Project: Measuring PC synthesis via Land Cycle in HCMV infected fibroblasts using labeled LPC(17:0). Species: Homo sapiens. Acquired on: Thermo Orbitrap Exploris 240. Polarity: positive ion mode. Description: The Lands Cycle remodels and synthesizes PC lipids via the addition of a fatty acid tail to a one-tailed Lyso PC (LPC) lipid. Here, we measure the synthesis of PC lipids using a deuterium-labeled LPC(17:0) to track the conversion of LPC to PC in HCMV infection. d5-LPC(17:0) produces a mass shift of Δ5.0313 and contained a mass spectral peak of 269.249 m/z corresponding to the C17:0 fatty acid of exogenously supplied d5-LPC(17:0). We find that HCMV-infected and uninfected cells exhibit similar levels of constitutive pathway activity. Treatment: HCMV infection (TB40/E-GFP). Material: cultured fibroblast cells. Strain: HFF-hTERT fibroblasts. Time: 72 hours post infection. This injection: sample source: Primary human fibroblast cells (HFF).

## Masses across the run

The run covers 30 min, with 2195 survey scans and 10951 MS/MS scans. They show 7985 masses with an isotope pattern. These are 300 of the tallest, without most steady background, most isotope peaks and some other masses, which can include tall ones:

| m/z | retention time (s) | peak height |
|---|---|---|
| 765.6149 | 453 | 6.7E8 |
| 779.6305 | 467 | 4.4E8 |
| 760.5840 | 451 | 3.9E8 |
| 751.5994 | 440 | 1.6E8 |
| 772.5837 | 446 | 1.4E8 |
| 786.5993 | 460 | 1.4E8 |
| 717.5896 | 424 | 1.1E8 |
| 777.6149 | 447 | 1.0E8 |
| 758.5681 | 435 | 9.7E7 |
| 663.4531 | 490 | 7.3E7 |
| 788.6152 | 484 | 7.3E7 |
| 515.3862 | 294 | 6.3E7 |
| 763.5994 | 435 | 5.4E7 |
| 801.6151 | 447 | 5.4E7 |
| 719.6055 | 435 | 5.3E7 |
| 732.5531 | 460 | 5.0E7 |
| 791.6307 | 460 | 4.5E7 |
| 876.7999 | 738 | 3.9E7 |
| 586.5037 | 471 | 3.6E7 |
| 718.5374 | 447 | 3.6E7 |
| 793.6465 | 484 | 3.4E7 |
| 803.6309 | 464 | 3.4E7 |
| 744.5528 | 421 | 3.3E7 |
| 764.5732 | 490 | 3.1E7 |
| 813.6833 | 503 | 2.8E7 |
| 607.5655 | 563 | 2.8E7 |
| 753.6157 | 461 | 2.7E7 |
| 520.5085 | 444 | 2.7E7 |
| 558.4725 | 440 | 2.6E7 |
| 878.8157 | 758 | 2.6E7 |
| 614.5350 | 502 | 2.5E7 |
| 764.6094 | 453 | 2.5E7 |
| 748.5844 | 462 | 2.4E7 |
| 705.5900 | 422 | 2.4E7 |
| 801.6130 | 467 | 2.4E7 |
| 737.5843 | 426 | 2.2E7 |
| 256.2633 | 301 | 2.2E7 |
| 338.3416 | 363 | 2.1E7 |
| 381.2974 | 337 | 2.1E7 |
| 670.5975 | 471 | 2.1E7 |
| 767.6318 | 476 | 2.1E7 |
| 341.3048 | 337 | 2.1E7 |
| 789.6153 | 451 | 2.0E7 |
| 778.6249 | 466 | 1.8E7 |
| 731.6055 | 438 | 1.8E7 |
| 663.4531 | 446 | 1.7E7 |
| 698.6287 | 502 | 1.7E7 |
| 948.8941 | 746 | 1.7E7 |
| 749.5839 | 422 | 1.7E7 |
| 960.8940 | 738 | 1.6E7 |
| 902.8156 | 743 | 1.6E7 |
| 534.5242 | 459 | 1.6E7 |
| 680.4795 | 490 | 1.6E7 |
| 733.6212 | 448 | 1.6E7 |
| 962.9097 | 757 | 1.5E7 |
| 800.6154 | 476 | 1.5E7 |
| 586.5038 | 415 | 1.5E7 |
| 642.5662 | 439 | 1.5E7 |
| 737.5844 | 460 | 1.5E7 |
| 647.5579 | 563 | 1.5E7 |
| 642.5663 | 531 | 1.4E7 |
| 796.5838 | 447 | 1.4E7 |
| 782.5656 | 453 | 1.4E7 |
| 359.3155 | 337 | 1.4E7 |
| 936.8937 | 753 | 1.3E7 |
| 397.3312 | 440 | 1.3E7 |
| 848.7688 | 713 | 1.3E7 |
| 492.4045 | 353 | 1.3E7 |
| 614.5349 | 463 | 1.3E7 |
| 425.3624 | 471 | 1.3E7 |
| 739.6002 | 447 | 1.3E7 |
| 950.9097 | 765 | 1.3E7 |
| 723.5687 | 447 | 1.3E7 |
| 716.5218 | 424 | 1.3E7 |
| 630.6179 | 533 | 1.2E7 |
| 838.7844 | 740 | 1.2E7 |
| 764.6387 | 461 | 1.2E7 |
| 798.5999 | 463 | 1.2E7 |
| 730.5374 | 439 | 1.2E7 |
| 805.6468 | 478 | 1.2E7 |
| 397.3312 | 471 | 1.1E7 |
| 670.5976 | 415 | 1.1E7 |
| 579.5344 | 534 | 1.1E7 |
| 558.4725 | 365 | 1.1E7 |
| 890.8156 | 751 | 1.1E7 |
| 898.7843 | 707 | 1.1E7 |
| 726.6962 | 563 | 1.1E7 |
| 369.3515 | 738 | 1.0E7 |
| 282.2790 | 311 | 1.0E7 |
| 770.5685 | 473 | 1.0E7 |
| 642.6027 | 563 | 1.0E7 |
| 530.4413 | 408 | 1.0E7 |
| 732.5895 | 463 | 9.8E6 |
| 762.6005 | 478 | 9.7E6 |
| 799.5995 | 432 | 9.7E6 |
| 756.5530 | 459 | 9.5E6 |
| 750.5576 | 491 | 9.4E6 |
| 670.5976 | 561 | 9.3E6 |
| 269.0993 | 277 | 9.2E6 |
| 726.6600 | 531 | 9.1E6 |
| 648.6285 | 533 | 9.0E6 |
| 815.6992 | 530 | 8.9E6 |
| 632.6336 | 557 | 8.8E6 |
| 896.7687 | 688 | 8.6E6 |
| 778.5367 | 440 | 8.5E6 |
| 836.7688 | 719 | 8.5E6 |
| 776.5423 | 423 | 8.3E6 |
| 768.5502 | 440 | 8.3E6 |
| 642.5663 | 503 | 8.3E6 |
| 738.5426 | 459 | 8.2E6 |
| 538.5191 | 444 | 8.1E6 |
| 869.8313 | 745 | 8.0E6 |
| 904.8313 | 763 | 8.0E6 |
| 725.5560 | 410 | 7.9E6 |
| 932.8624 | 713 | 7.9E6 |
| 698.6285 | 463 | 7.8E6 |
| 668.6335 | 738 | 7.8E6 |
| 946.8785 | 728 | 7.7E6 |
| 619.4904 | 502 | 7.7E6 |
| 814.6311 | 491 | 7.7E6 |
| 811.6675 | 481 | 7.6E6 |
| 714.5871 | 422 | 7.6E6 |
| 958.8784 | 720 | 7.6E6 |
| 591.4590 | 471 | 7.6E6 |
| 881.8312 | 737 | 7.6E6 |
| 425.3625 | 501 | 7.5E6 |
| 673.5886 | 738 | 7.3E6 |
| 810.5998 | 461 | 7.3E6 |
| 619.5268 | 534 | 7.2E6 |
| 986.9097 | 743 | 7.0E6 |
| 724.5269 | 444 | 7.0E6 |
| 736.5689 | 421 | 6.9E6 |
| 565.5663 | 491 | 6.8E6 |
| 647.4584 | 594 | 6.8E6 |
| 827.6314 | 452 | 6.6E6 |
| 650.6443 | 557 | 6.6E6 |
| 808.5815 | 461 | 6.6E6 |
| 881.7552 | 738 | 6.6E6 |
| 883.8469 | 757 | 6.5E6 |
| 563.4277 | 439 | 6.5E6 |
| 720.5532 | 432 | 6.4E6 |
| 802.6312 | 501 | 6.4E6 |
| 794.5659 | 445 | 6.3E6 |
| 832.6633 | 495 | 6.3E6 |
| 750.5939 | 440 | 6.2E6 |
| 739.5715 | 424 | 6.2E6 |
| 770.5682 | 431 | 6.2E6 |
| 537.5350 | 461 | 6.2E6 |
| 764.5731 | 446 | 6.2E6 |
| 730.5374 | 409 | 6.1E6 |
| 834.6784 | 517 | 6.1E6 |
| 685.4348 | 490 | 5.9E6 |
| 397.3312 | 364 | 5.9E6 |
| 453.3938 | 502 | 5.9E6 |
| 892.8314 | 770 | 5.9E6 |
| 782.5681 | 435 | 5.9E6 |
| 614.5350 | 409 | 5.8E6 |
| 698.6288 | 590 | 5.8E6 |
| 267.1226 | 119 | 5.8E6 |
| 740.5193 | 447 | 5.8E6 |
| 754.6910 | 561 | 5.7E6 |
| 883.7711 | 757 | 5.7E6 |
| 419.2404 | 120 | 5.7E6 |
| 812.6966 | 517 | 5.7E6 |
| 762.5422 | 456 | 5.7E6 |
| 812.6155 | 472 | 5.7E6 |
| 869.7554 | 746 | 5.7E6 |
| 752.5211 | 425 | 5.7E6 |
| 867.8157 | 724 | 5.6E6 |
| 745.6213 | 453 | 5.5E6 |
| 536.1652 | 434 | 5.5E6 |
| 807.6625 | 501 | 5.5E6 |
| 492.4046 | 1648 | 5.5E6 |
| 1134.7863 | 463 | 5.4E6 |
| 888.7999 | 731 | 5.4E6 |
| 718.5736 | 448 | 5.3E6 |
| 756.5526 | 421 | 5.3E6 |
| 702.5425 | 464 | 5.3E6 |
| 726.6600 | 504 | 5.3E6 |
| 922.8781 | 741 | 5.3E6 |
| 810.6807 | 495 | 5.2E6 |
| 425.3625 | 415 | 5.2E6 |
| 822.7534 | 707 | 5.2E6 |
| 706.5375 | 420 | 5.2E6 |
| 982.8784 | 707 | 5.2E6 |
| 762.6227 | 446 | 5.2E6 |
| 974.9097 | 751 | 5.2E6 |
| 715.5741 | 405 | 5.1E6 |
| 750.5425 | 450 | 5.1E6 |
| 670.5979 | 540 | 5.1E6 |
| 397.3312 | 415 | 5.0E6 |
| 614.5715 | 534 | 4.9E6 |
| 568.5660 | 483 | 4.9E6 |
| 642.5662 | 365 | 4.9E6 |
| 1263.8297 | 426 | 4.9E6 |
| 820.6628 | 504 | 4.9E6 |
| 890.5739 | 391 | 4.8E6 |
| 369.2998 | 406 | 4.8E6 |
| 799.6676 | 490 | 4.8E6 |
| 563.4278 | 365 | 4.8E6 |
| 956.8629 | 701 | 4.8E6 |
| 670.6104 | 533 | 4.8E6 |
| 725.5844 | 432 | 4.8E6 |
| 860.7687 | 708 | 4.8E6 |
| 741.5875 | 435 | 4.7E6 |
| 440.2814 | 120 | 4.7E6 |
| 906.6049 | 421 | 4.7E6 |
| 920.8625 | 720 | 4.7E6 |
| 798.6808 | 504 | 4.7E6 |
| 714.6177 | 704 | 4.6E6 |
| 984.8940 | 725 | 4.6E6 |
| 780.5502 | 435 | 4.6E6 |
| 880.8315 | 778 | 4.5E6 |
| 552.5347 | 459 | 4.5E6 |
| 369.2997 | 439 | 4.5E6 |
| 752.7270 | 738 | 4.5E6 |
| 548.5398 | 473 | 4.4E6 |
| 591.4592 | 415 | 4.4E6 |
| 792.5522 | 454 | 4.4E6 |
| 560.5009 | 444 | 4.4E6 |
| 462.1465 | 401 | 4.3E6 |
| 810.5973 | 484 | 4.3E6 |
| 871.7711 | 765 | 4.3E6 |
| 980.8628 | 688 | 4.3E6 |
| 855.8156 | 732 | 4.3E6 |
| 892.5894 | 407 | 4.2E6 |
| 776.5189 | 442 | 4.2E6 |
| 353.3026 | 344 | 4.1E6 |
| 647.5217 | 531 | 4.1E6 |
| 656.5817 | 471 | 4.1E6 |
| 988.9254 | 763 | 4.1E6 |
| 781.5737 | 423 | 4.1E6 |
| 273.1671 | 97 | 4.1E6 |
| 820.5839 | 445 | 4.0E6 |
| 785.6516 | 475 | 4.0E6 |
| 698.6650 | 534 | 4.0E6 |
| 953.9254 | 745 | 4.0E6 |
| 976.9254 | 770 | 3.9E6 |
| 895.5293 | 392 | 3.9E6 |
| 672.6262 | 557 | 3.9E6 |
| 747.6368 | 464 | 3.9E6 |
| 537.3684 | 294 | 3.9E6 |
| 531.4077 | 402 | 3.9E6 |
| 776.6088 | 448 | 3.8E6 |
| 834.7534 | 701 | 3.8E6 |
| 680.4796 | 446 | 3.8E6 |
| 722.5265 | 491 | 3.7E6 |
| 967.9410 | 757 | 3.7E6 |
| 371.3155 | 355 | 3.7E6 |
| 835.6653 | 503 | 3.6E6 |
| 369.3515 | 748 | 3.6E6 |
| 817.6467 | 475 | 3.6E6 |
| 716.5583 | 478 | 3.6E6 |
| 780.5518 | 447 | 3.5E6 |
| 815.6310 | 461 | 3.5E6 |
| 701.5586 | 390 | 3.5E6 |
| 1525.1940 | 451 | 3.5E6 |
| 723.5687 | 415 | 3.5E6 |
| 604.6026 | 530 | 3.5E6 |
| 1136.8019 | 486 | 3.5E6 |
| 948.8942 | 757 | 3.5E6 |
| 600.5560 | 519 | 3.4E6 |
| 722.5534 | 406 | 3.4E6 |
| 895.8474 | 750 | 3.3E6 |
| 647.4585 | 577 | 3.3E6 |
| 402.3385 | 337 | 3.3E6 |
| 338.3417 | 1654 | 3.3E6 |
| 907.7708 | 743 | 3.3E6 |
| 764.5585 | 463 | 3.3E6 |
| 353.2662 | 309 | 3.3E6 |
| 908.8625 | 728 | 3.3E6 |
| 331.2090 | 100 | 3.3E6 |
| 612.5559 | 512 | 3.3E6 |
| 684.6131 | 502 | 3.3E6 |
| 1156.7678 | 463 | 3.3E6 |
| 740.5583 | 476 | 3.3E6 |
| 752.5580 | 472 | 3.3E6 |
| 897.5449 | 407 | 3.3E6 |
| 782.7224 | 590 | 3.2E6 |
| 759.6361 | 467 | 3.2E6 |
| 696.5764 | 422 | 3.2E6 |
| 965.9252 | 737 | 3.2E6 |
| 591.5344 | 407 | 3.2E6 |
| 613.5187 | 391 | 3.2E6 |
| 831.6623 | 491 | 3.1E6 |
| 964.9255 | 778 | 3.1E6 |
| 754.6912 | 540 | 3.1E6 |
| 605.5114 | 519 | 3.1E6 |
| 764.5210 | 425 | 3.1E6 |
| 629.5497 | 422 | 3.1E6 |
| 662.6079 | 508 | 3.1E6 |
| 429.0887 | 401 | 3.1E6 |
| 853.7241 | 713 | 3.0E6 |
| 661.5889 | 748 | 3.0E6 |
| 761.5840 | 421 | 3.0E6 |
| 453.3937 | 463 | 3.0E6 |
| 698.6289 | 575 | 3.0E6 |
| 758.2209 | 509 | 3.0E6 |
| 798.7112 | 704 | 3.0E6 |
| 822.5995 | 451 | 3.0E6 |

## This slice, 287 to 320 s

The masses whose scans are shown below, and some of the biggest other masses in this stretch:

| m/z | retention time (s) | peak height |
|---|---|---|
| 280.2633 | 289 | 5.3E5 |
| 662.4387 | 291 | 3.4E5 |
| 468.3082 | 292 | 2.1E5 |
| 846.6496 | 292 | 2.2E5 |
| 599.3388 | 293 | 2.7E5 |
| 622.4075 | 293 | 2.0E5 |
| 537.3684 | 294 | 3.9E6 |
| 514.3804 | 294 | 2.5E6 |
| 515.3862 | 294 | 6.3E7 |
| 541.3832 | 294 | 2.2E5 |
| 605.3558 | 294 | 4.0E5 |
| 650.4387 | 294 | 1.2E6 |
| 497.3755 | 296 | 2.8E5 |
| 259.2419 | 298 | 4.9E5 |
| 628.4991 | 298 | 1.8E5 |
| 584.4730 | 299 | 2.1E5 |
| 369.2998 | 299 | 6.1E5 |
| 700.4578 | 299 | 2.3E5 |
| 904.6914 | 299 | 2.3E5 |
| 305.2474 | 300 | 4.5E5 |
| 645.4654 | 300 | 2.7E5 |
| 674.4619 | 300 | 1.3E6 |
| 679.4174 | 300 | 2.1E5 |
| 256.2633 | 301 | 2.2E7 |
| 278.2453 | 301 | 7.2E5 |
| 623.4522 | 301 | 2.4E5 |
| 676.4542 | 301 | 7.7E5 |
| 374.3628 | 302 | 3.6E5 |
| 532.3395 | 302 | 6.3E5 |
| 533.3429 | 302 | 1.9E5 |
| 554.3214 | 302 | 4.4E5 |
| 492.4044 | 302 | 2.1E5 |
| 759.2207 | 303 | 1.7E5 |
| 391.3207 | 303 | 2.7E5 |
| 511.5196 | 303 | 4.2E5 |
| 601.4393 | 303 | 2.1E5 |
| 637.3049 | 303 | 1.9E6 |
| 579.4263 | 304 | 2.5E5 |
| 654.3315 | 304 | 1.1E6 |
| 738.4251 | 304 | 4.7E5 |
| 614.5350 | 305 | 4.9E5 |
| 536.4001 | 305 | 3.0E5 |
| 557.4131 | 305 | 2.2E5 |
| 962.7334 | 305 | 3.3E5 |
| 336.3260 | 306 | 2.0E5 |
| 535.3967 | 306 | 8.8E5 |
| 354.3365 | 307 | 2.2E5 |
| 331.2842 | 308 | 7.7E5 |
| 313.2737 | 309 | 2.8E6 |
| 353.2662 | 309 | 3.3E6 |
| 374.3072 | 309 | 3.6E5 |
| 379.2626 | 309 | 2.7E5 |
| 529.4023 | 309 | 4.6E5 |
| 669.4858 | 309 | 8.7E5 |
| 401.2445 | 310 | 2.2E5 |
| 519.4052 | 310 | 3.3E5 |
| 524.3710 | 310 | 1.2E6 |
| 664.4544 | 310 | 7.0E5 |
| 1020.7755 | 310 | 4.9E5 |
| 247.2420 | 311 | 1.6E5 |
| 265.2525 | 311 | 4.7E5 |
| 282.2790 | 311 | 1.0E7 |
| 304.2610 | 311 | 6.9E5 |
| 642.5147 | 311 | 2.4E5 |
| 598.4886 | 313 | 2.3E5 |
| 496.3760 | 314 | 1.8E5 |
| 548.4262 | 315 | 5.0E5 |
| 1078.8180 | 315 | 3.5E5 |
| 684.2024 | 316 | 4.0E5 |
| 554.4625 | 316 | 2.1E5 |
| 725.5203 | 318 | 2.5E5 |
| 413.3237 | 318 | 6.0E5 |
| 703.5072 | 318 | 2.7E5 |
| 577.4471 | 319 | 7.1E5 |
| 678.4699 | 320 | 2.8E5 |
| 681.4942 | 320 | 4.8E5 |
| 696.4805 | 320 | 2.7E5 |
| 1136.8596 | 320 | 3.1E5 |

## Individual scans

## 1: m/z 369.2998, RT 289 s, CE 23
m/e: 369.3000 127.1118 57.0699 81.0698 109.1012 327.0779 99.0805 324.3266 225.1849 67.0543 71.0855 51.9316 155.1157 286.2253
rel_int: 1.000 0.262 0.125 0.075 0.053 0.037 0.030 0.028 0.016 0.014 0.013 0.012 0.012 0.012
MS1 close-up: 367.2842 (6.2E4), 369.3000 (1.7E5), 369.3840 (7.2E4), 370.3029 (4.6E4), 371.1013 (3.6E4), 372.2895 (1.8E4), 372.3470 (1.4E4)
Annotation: Ion formula probably C22H41O4+.
Annotated peaks: m/z 369.3000 C22H41O4+ (precursor) | m/z 225.1849 C14H25O2+ (loss of C8H16O2) | m/z 127.1118 C8H15O+ | m/z 109.1012 C8H13+ | m/z 99.0805 C6H11O+ | m/z 81.0698 C6H9+ | m/z 71.0855 C5H11+ | m/z 67.0543 C5H7+ | m/z 57.0699 C4H9+

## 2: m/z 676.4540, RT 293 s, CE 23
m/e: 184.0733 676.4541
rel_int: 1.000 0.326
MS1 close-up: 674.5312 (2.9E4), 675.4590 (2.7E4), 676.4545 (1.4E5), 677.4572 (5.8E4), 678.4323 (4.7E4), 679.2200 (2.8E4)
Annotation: Ion formula probably C35H67NO9P+. Estimated probability 0.72. Class: Glycerophospholipids.
Annotated peaks: m/z 676.4541 C35H67NO9P+ (precursor) | m/z 184.0733 C5H15NO4P+

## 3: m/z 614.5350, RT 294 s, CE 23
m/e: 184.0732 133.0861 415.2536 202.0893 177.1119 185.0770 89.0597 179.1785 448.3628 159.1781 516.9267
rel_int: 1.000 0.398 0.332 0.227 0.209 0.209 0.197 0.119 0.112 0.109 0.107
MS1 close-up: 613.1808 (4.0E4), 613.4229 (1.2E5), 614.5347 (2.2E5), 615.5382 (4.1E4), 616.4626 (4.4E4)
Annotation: No confident formula. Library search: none.

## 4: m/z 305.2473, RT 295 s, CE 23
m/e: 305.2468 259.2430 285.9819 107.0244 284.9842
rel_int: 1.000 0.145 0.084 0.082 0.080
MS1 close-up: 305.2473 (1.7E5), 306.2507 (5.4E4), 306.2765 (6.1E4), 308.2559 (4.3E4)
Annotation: C20H33O2+; most likely C20H32O2 as [M+H]+. No structure assigned.

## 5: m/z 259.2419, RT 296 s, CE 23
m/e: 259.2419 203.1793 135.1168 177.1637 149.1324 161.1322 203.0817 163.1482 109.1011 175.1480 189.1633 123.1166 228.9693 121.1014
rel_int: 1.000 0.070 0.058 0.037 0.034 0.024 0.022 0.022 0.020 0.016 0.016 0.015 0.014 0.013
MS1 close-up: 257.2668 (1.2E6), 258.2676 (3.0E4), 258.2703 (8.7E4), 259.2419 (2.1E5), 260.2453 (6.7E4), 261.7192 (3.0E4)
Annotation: Ion formula C19H31+; adduct and structure open. Estimated probability 1.00.
Annotated peaks: m/z 259.2419 C19H31+ (precursor) | m/z 203.1793 C15H23+ (loss of C4H8) | m/z 189.1633 C14H21+ (loss of C5H10) | m/z 177.1637 C13H21+ (loss of C6H10) | m/z 175.1480 C13H19+ (loss of C6H12) | m/z 163.1482 C12H19+ (loss of C7H12) | m/z 161.1322 C12H17+ (loss of C7H14) | m/z 149.1324 C11H17+ (loss of C8H14) | m/z 135.1168 C10H15+ (loss of C9H16) | m/z 123.1166 C9H15+ (loss of C10H16) | m/z 121.1014 C9H13+ (loss of C10H18) | m/z 109.1011 C8H13+ (loss of C11H18)

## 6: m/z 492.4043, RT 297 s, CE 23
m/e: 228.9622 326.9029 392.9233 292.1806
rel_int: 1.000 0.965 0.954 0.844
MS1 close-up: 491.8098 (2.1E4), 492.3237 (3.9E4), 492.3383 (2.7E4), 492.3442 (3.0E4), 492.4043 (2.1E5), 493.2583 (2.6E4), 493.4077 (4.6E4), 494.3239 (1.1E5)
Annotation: Ion formula probably C30H54NO4+. This scan alone may not settle the call.

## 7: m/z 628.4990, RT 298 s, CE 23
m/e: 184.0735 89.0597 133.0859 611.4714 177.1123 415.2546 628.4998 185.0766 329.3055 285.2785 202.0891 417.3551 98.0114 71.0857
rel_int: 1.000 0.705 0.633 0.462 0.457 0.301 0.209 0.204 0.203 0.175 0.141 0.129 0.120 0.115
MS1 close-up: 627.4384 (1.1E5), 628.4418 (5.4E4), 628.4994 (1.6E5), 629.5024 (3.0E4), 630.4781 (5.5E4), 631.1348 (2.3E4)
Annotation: No confident formula. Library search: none.

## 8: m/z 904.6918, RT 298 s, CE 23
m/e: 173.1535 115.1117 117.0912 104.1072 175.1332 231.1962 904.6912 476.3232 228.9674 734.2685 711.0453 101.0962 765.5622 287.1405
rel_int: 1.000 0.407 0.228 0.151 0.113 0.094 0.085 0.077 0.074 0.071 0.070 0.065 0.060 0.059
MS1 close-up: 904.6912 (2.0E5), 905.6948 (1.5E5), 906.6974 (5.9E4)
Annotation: Ion formula probably C46H98NO15+. Estimated probability 0.66.
Possible structures for C46H94O15 [M+NH4]+ (probability): CCCCOCC(C)OCC(C)OCC(C)OCC(C)OCC(C)OCC(C)OCC(C)OCC(C)OCC(C)OCC(C)OCC(C)OCC(C)OCC(C)OCC(C)O, p=43% | CCCCOC(C)COC(C)COC(C)COC(C)COC(C)COC(C)COC(C)COC(C)COC(C)COC(C)COC(C)COC(C)COC(C)COC(C)CO, p=9% | none of these, p=48%
Annotated peaks: m/z 904.6912 C46H98NO15+ (precursor) | m/z 476.3232 C24H46NO8+ | m/z 231.1962 C13H27O3+ | m/z 175.1332 C9H19O3+ | m/z 173.1535 C10H21O2+ | m/z 117.0912 C6H13O2+ | m/z 115.1117 C7H15O+ | m/z 101.0962 C6H13O+

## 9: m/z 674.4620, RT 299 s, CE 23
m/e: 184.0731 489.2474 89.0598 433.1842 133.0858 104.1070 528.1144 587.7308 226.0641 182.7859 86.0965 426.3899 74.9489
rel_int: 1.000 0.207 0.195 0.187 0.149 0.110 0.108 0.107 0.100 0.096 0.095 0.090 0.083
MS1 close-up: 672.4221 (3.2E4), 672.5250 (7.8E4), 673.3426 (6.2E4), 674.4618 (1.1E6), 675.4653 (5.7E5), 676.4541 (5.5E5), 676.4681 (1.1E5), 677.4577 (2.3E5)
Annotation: Candidate ion formulas, none certain: C39H64NO8+, score 0.70. Under C39H64NO8+: fragment formulas: 489.2474 C27H37O8+, 433.1842 C23H29O8+, 104.1070 C5H14NO+, 86.0965 C5H12N+. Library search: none.

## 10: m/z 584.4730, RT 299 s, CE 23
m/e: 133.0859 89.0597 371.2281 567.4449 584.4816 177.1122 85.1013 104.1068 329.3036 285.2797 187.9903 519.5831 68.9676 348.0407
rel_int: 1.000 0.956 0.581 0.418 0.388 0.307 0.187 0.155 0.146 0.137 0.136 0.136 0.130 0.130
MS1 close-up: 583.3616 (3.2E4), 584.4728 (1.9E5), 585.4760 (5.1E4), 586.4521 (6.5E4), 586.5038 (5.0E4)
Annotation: Tentatively CCCCCCCCCCCCCCOCCOCCOCCOCCOCCOCCOCCOCCO or a related isomer (C30H62O9, [M+NH4]+). Estimated probability 0.67.
Annotated peaks: m/z 567.4449 C30H63O9+ (loss of NH3) | m/z 371.2281 C16H35O9+ | m/z 285.2797 C18H37O2+ | m/z 177.1122 C8H17O4+ | m/z 133.0859 C6H13O3+ | m/z 89.0597 C4H9O2+ | m/z 85.1013 C6H13+

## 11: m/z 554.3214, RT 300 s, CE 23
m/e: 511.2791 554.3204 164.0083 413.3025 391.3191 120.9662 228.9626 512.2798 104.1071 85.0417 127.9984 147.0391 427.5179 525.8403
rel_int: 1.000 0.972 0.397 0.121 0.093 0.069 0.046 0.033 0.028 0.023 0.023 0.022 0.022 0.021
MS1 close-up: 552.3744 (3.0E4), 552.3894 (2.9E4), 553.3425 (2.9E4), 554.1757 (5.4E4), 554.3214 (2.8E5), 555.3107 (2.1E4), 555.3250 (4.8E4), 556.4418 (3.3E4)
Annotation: Likely the lipid PE O-22:3 (C27H50NO7P, [M+Na]+). Estimated probability 0.87.
Annotated peaks: m/z 554.3204 C27H50NNaO7P+ (precursor) | m/z 511.2791 C25H45NaO7P+ (loss of C2H5N) | m/z 413.3025 C25H42NaO3+ (loss of C2H8NO4P) | m/z 391.3191 C23H44NaO3+ (loss of C4H6NO4P) | m/z 164.0083 C2H8NNaO4P+

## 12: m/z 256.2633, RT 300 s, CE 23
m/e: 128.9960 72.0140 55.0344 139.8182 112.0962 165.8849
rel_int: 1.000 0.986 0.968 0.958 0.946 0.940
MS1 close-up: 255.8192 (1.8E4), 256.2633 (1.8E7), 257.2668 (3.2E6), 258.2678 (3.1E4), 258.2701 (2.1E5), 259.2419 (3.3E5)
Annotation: Ion formula probably C16H34NO+. Some main peaks are unassigned, so the spectrum may be mixed.

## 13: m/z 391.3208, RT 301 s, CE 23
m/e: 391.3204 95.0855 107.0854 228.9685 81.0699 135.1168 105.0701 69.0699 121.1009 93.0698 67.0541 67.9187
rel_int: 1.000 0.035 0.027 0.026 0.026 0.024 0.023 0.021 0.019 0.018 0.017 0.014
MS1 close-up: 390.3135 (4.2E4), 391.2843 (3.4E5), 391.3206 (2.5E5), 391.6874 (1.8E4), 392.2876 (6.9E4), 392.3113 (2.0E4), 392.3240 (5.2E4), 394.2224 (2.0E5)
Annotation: Ion formula probably C25H43O3+. Estimated probability 0.73. The spectrum may be mixed.
Possible structures for C25H42O3 [M+H]+ (probability): 4-hydroxy-3-icos-19-en-11-ynyl-5-methyloxolan-2-one, C=CCCCCCCC#CCCCCCCCCCCC1C(=O)OC(C)C1O, p=16% | Zizanin-A, CC(C)CCCC(C)C1CCC2(C)CC3C(C(=O)CC3(C)O)C(C=O)CCC12, p=4% | none of these, p=80%
Annotated peaks: m/z 391.3204 C25H43O3+ (precursor) | m/z 135.1168 C10H15+ | m/z 121.1009 C9H13+ | m/z 107.0854 C8H11+ | m/z 105.0701 C8H9+ | m/z 95.0855 C7H11+ | m/z 93.0698 C7H9+ | m/z 81.0699 C6H9+ | m/z 69.0699 C5H9+ | m/z 67.0541 C5H7+

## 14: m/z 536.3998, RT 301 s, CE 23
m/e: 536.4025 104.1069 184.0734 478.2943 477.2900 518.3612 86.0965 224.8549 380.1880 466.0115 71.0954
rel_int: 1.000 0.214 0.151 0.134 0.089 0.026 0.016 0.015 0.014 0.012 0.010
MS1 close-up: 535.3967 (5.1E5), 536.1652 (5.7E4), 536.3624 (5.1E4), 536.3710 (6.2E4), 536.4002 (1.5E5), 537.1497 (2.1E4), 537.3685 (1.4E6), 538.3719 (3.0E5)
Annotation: No confident formula. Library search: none. The spectrum may be mixed.

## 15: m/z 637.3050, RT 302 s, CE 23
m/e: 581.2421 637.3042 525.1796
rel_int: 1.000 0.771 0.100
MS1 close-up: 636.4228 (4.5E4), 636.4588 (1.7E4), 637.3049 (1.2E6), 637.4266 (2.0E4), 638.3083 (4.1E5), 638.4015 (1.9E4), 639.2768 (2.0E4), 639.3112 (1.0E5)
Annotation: Losses from the precursor: C4H8 to 581.2421. Candidate ion formulas, none certain: C29H49O15+, score 0.42. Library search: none.

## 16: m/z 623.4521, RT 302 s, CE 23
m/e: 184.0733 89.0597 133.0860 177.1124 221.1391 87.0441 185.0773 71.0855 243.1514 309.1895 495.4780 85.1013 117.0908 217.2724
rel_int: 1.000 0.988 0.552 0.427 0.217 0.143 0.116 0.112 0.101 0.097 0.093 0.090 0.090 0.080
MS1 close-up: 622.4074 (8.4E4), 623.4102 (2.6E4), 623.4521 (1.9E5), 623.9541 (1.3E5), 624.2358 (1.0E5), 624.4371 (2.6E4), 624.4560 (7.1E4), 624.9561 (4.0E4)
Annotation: No confident formula. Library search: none.

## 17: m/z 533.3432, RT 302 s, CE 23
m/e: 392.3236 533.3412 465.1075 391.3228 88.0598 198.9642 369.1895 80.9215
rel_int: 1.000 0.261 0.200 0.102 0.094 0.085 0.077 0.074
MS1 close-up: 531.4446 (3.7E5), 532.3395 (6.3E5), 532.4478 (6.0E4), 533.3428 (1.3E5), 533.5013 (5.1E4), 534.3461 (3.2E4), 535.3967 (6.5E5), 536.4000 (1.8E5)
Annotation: Ion formula probably C27H51NO7P+. The selected precursor is its M+1 isotope peak.

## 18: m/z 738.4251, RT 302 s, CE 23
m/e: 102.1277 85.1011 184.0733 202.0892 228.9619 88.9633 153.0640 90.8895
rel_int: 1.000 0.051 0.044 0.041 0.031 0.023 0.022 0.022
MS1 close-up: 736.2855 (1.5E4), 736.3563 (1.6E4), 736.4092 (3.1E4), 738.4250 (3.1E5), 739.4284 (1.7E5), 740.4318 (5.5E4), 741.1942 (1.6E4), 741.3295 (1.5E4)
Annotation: No confident formula. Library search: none.

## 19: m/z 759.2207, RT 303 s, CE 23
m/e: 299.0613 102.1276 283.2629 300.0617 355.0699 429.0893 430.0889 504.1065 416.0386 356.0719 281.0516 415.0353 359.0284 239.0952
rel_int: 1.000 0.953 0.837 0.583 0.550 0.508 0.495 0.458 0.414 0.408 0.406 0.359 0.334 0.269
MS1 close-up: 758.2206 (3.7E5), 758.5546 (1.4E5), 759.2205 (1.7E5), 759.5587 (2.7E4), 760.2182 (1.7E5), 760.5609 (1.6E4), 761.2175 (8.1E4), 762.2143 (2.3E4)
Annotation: No confident formula. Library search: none. The spectrum may be mixed.

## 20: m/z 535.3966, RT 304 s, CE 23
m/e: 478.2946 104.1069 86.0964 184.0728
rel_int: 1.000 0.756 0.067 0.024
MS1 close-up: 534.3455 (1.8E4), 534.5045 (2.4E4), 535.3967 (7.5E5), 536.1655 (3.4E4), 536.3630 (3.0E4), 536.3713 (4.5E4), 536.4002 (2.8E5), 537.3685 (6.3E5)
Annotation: Ion formula C30H56NaO6+; adduct and structure open. This ion alone may not settle the call. Some main peaks are unassigned, so the spectrum may be mixed.

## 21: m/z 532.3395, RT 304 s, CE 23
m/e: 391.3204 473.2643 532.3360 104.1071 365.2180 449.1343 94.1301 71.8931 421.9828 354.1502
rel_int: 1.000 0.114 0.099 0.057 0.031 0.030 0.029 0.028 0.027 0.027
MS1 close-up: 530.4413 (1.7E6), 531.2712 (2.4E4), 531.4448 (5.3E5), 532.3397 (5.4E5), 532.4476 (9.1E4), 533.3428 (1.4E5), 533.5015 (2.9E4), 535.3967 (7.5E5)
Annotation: Appears at about the same time as scan 11, and together they fit one molecule, C27H50NO7P, as [M+Na]+ there and [M+H]+ here. Level 3: LPE 22:3 | C27H50NO7P | [M+H]+. The chain is known only by its carbons and double bonds.
Annotated peaks: m/z 532.3360 C27H51NO7P+ (precursor) | m/z 391.3204 C25H43O3+ (loss of C2H8NO4P)

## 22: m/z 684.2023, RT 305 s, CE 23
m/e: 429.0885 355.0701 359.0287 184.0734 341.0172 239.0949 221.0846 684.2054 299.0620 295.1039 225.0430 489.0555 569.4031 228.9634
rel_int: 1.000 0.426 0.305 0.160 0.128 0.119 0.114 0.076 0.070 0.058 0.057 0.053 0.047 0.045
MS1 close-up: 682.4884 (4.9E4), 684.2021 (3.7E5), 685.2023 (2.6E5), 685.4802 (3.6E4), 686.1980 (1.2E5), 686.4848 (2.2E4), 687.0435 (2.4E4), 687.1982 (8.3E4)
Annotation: Likely siloxane background ion. Estimated probability 0.95.

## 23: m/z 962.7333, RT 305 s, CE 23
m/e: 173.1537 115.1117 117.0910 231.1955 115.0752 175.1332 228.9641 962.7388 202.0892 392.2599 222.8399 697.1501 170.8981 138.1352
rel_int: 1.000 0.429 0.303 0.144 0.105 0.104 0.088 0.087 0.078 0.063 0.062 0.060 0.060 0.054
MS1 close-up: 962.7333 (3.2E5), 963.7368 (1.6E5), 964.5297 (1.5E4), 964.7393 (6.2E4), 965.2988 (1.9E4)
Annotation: Ion formula probably C49H104NO16+. Estimated probability 0.50.
Possible structures for C49H100O16 [M+NH4]+ (probability): CCCCOCC(C)OCC(C)OCC(C)OCC(C)OCC(C)OCC(C)OCC(C)OCC(C)OCC(C)OCC(C)OCC(C)OCC(C)OCC(C)OCC(C)OCC(C)O (in silico), p=13% | none of these, p=87%
Annotated peaks: m/z 962.7388 C49H104NO16+ (precursor) | m/z 231.1955 C13H27O3+ | m/z 175.1332 C9H19O3+ | m/z 173.1537 C10H21O2+ | m/z 117.0910 C6H13O2+ | m/z 115.1117 C7H15O+ | m/z 115.0752 C6H11O2+

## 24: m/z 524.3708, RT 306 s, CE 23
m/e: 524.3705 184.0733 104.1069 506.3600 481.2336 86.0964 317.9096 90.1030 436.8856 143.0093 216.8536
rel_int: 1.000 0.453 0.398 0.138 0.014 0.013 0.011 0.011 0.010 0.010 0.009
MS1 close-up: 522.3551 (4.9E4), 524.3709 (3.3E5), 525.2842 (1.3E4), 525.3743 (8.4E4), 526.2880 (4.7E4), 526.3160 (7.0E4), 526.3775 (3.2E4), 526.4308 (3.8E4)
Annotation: [M+H]+ of LPC 18:0, C26H54NO7P (rule-based lipid annotation). The spectrum gives chain length, not branching or attachment site.
Annotated peaks: m/z 524.3705 C26H55NO7P+ (precursor) | m/z 506.3600 C26H53NO6P+ (loss of H2O) | m/z 184.0733 C5H15NO4P+ | m/z 104.1069 C5H14NO+

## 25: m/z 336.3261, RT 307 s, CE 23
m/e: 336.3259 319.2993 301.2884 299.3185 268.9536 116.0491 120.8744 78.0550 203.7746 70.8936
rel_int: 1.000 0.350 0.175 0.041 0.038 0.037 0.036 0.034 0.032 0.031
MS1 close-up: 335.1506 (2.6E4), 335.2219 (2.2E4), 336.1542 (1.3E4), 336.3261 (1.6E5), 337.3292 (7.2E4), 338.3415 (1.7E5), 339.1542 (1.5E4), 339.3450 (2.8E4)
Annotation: Ion formula probably C22H42NO+. Estimated probability 0.82.
Annotated peaks: m/z 336.3259 C22H42NO+ (precursor) | m/z 319.2993 C22H39O+ (loss of NH3) | m/z 301.2884 C22H37+ (loss of H2O + NH3)

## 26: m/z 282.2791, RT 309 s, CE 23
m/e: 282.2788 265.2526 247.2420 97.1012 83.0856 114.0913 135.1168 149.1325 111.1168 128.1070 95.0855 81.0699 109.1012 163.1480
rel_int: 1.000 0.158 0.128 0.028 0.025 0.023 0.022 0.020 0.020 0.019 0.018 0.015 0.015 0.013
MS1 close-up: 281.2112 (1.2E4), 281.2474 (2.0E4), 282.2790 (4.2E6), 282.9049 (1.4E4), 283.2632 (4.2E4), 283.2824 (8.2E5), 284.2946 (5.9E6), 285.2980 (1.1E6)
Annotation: Tentatively the lipid FA 18:1 amide (C18H35NO, [M+H]+). Estimated probability 0.60.
Annotated peaks: m/z 282.2788 C18H36NO+ (precursor) | m/z 265.2526 C18H33O+ (loss of NH3) | m/z 247.2420 C18H31+ (loss of H2O + NH3) | m/z 149.1325 C11H17+ | m/z 135.1168 C10H15+ | m/z 128.1070 C7H14NO+ (loss of C11H22) | m/z 114.0913 C6H12NO+ (loss of C12H24) | m/z 111.1168 C8H15+ (loss of C10H21NO) | m/z 109.1012 C8H13+ (loss of C10H23NO) | m/z 97.1012 C7H13+ (loss of C11H23NO) | m/z 95.0855 C7H11+ (loss of C11H25NO) | m/z 83.0856 C6H11+ (loss of C12H25NO) | m/z 81.0699 C6H9+

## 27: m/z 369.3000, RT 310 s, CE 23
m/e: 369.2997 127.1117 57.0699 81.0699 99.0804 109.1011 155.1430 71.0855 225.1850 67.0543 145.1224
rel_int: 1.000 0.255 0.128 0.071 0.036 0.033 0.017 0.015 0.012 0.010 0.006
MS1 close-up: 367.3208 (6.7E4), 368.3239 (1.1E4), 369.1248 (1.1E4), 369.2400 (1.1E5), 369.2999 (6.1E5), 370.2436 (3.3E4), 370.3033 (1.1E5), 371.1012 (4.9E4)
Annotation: Ion formula C22H41O4+; adduct and structure open. Estimated probability 1.00. Class: Fatty Acyls.
Annotated peaks: m/z 369.2997 C22H41O4+ (precursor) | m/z 225.1850 C14H25O2+ (loss of C8H16O2) | m/z 155.1430 C10H19O+ | m/z 127.1117 C8H15O+ | m/z 109.1011 C8H13+ | m/z 99.0804 C6H11O+ | m/z 81.0699 C6H9+ | m/z 71.0855 C5H11+ | m/z 67.0543 C5H7+ | m/z 57.0699 C4H9+

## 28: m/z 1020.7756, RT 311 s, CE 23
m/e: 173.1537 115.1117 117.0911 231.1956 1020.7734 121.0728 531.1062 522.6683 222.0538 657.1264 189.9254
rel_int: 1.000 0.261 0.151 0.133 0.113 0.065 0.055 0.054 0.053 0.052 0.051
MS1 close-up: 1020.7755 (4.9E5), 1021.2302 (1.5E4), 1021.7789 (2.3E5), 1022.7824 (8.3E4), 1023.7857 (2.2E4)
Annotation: No confident formula. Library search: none.

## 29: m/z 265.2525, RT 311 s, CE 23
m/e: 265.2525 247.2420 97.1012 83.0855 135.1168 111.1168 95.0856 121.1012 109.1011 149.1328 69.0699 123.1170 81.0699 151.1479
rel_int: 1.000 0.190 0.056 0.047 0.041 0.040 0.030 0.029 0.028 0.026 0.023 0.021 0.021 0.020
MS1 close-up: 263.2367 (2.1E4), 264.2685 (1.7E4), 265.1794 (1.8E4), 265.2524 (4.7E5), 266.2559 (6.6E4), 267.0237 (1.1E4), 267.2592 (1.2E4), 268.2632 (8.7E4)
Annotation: Comes out with scan 26, and together they fit one molecule, C18H35NO, as [M+H]+ there and [M+H-NH3]+ here. So this ion is probably C18H33O+.
Annotated peaks: m/z 265.2525 C18H33O+ (precursor) | m/z 247.2420 C18H31+ (loss of H2O) | m/z 151.1479 C11H19+ (loss of C7H14O) | m/z 149.1328 C11H17+ (loss of C7H16O) | m/z 135.1168 C10H15+ (loss of C8H18O) | m/z 123.1170 C9H15+ (loss of C9H18O) | m/z 121.1012 C9H13+ (loss of C9H20O) | m/z 111.1168 C8H15+ (loss of C10H18O) | m/z 109.1011 C8H13+ (loss of C10H20O) | m/z 97.1012 C7H13+ (loss of C11H20O) | m/z 95.0856 C7H11+ (loss of C11H22O) | m/z 83.0855 C6H11+ (loss of C12H22O) | m/z 81.0699 C6H9+ (loss of C12H24O) | m/z 69.0699 C5H9+ (loss of C13H24O)

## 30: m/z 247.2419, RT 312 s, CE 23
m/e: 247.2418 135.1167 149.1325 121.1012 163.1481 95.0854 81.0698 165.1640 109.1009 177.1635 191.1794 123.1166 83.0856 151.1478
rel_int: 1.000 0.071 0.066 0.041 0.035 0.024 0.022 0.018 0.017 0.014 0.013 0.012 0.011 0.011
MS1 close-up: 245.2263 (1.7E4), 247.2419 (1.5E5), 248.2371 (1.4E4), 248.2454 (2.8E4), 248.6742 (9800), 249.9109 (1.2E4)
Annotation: Elutes with scan 26, whose fragments include this mass, so it may be a piece formed before the scan. Without that clue: Ion formula C18H31+; adduct and structure open. Estimated probability 1.00.
Annotated peaks: m/z 247.2418 C18H31+ (precursor) | m/z 191.1794 C14H23+ (loss of C4H8) | m/z 177.1635 C13H21+ (loss of C5H10) | m/z 165.1640 C12H21+ (loss of C6H10) | m/z 163.1481 C12H19+ (loss of C6H12) | m/z 151.1478 C11H19+ (loss of C7H12) | m/z 149.1325 C11H17+ (loss of C7H14) | m/z 135.1167 C10H15+ (loss of C8H16) | m/z 123.1166 C9H15+ (loss of C9H16) | m/z 121.1012 C9H13+ (loss of C9H18) | m/z 109.1009 C8H13+ (loss of C10H18) | m/z 95.0854 C7H11+ (loss of C11H20) | m/z 83.0856 C6H11+ (loss of C12H20) | m/z 81.0698 C6H9+ (loss of C12H22)

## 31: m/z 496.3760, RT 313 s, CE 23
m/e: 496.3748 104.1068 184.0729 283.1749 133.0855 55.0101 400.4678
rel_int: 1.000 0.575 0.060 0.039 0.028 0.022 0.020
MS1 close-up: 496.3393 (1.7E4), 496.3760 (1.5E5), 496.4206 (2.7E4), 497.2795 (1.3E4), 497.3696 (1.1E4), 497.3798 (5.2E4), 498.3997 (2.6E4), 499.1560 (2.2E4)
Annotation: C25H55NO6P+; most likely C25H54NO6P as [M+H]+. No structure assigned. Estimated probability 0.97. Class: Glycerophospholipids.
Possible structures for C25H54NO6P [M+H]+ (probability): 1-O-Hexadecyl-2-O-methyl-rac-glycero-3-phosphocholine, CCCCCCCCCCCCCCCCOCC(COP(=O)([O-])OCC[N+](C)(C)C)OC, p=10% | 1-O-hexadecyl-2-C-methyl-3-phosphatidylcholine, CCCCCCCCCCCCCCCCOCC(C)(O)COP(=O)([O-])OCC[N+](C)(C)C, p=6% | none of these, p=84%
Annotated peaks: m/z 496.3748 C25H55NO6P+ (precursor) | m/z 184.0729 C5H15NO4P+ | m/z 104.1068 C5H14NO+

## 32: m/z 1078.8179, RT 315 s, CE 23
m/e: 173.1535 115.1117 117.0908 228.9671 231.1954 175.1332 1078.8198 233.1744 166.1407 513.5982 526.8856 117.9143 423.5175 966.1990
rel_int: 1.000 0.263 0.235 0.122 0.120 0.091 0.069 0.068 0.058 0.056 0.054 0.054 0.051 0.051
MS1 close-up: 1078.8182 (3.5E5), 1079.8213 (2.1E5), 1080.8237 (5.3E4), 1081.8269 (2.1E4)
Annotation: No confident formula. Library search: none.

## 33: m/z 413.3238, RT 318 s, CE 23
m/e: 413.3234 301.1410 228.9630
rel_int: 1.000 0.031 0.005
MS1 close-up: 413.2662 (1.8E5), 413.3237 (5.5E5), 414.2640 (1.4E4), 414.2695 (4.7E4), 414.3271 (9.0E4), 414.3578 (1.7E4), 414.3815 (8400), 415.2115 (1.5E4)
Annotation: Ion formula C22H46NaO5+; adduct and structure open. This ion alone may not settle the call.

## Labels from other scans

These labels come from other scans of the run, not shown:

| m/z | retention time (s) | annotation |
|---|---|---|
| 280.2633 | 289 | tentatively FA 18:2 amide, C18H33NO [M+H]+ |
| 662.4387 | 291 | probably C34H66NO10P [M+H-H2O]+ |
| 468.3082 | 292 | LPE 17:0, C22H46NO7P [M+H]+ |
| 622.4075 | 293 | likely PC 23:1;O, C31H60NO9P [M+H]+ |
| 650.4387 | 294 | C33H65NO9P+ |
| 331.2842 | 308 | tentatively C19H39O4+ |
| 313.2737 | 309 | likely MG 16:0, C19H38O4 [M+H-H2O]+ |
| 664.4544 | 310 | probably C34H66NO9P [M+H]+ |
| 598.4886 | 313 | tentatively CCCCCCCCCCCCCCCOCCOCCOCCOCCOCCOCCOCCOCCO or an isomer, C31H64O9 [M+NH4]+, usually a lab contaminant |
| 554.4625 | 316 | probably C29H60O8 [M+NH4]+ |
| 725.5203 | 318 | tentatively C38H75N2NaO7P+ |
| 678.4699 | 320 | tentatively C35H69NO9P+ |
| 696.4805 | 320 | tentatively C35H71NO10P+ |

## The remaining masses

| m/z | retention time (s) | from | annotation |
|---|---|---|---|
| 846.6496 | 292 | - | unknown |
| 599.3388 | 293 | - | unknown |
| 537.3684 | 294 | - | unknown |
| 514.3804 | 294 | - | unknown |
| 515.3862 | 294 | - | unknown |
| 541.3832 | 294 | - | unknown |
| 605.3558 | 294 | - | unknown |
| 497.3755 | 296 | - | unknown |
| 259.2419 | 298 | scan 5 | C19H31+ |
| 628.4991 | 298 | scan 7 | unknown |
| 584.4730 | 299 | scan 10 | tentatively CCCCCCCCCCCCCCOCCOCCOCCOCCOCCOCCOCCOCCO or an isomer, C30H62O9 [M+NH4]+, usually a lab contaminant |
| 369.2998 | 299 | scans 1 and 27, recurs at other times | tentatively C22H41O4+ (perhaps background, or a peak's tail) |
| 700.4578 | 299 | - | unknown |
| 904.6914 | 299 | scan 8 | tentatively C46H98NO15+ |
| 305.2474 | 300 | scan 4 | probably C20H32O2 [M+H]+ |
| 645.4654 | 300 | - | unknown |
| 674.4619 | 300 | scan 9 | unknown |
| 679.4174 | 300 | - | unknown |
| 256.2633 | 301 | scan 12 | tentatively C16H34NO+ (the spectrum may be mixed), which with 278.2453 and 511.5196 fits [M+H]+ of C16H33NO |
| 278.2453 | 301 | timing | probably [M+Na]+ of the molecule that gives 256.2633 (tentatively C16H33NO) |
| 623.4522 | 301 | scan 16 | unknown |
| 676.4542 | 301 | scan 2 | tentatively C35H67NO9P+ |
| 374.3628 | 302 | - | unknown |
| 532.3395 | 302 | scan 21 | LPE 22:3, C27H50NO7P [M+H]+ |
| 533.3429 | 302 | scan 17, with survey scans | probably an isotope peak of 532.3395 |
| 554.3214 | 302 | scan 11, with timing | probably [M+Na]+ of the molecule that gives 532.3395 (LPE 22:3) |
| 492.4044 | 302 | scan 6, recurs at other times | tentatively C30H54NO4+ (perhaps background, or a peak's tail) |
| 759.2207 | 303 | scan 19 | unknown |
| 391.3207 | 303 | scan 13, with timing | C25H43O3+, probably an in-source fragment of the molecule that gives 532.3395 (LPE 22:3) |
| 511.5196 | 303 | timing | probably [2M+H]+ of the molecule that gives 256.2633 (tentatively C16H33NO) |
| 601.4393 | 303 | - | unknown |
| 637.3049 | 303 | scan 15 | unknown |
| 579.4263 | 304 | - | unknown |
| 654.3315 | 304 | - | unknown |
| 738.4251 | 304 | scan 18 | unknown |
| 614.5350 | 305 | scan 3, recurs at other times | unknown (perhaps background, or a peak's tail) |
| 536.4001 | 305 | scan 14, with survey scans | probably an isotope peak of 535.3967 |
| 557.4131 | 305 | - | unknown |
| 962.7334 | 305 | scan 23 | tentatively C49H104NO16+ |
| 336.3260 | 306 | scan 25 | tentatively C22H42NO+ |
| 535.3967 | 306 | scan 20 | probably C30H56NaO6+ (the spectrum may be mixed) |
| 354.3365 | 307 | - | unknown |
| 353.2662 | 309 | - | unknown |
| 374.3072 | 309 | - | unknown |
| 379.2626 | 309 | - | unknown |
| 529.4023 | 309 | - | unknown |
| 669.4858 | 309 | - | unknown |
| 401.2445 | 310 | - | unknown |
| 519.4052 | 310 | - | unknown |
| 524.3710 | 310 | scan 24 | LPC 18:0, C26H54NO7P [M+H]+ |
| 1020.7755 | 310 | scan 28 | unknown |
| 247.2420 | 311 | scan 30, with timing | C18H31+, probably an in-source fragment of the molecule that gives 282.2790 (tentatively FA 18:1 amide), usually a lab contaminant |
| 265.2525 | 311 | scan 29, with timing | probably [M+H-NH3]+ of the molecule that gives 282.2790 (tentatively FA 18:1 amide), usually a lab contaminant |
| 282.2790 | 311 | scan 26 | tentatively FA 18:1 amide, C18H35NO [M+H]+, usually a lab contaminant |
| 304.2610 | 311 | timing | probably [M+Na]+ of the molecule that gives 282.2790 (tentatively FA 18:1 amide), usually a lab contaminant |
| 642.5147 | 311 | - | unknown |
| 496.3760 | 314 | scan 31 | probably C25H54NO6P [M+H]+ |
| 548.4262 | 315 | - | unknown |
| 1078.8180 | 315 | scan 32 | unknown |
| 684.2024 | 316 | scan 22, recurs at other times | probably a siloxane background ion (perhaps background, or a peak's tail) |
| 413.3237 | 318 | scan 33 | probably C22H46NaO5+ |
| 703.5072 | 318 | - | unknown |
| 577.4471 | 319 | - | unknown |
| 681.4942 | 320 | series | probably a PEG-type polymer or detergent, in a series with steps of C2H4O |
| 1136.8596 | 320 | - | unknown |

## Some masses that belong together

- At 301 s, 3 masses probably come from one molecule, C16H33NO: 256.2633 [M+H]+, 278.2453 [M+Na]+ and 511.5196 [2M+H]+.
- At 302 s, 3 masses probably come from one molecule, LPE 22:3 (C27H50NO7P): 532.3395 [M+H]+, 554.3214 [M+Na]+ and 391.3207 fragment.
- At 311 s, 4 masses probably come from one molecule, tentatively FA 18:1 amide (C18H35NO), usually a lab contaminant: 282.2790 [M+H]+, 304.2610 [M+Na]+, 265.2525 [M+H-NH3]+ and 247.2420 fragment.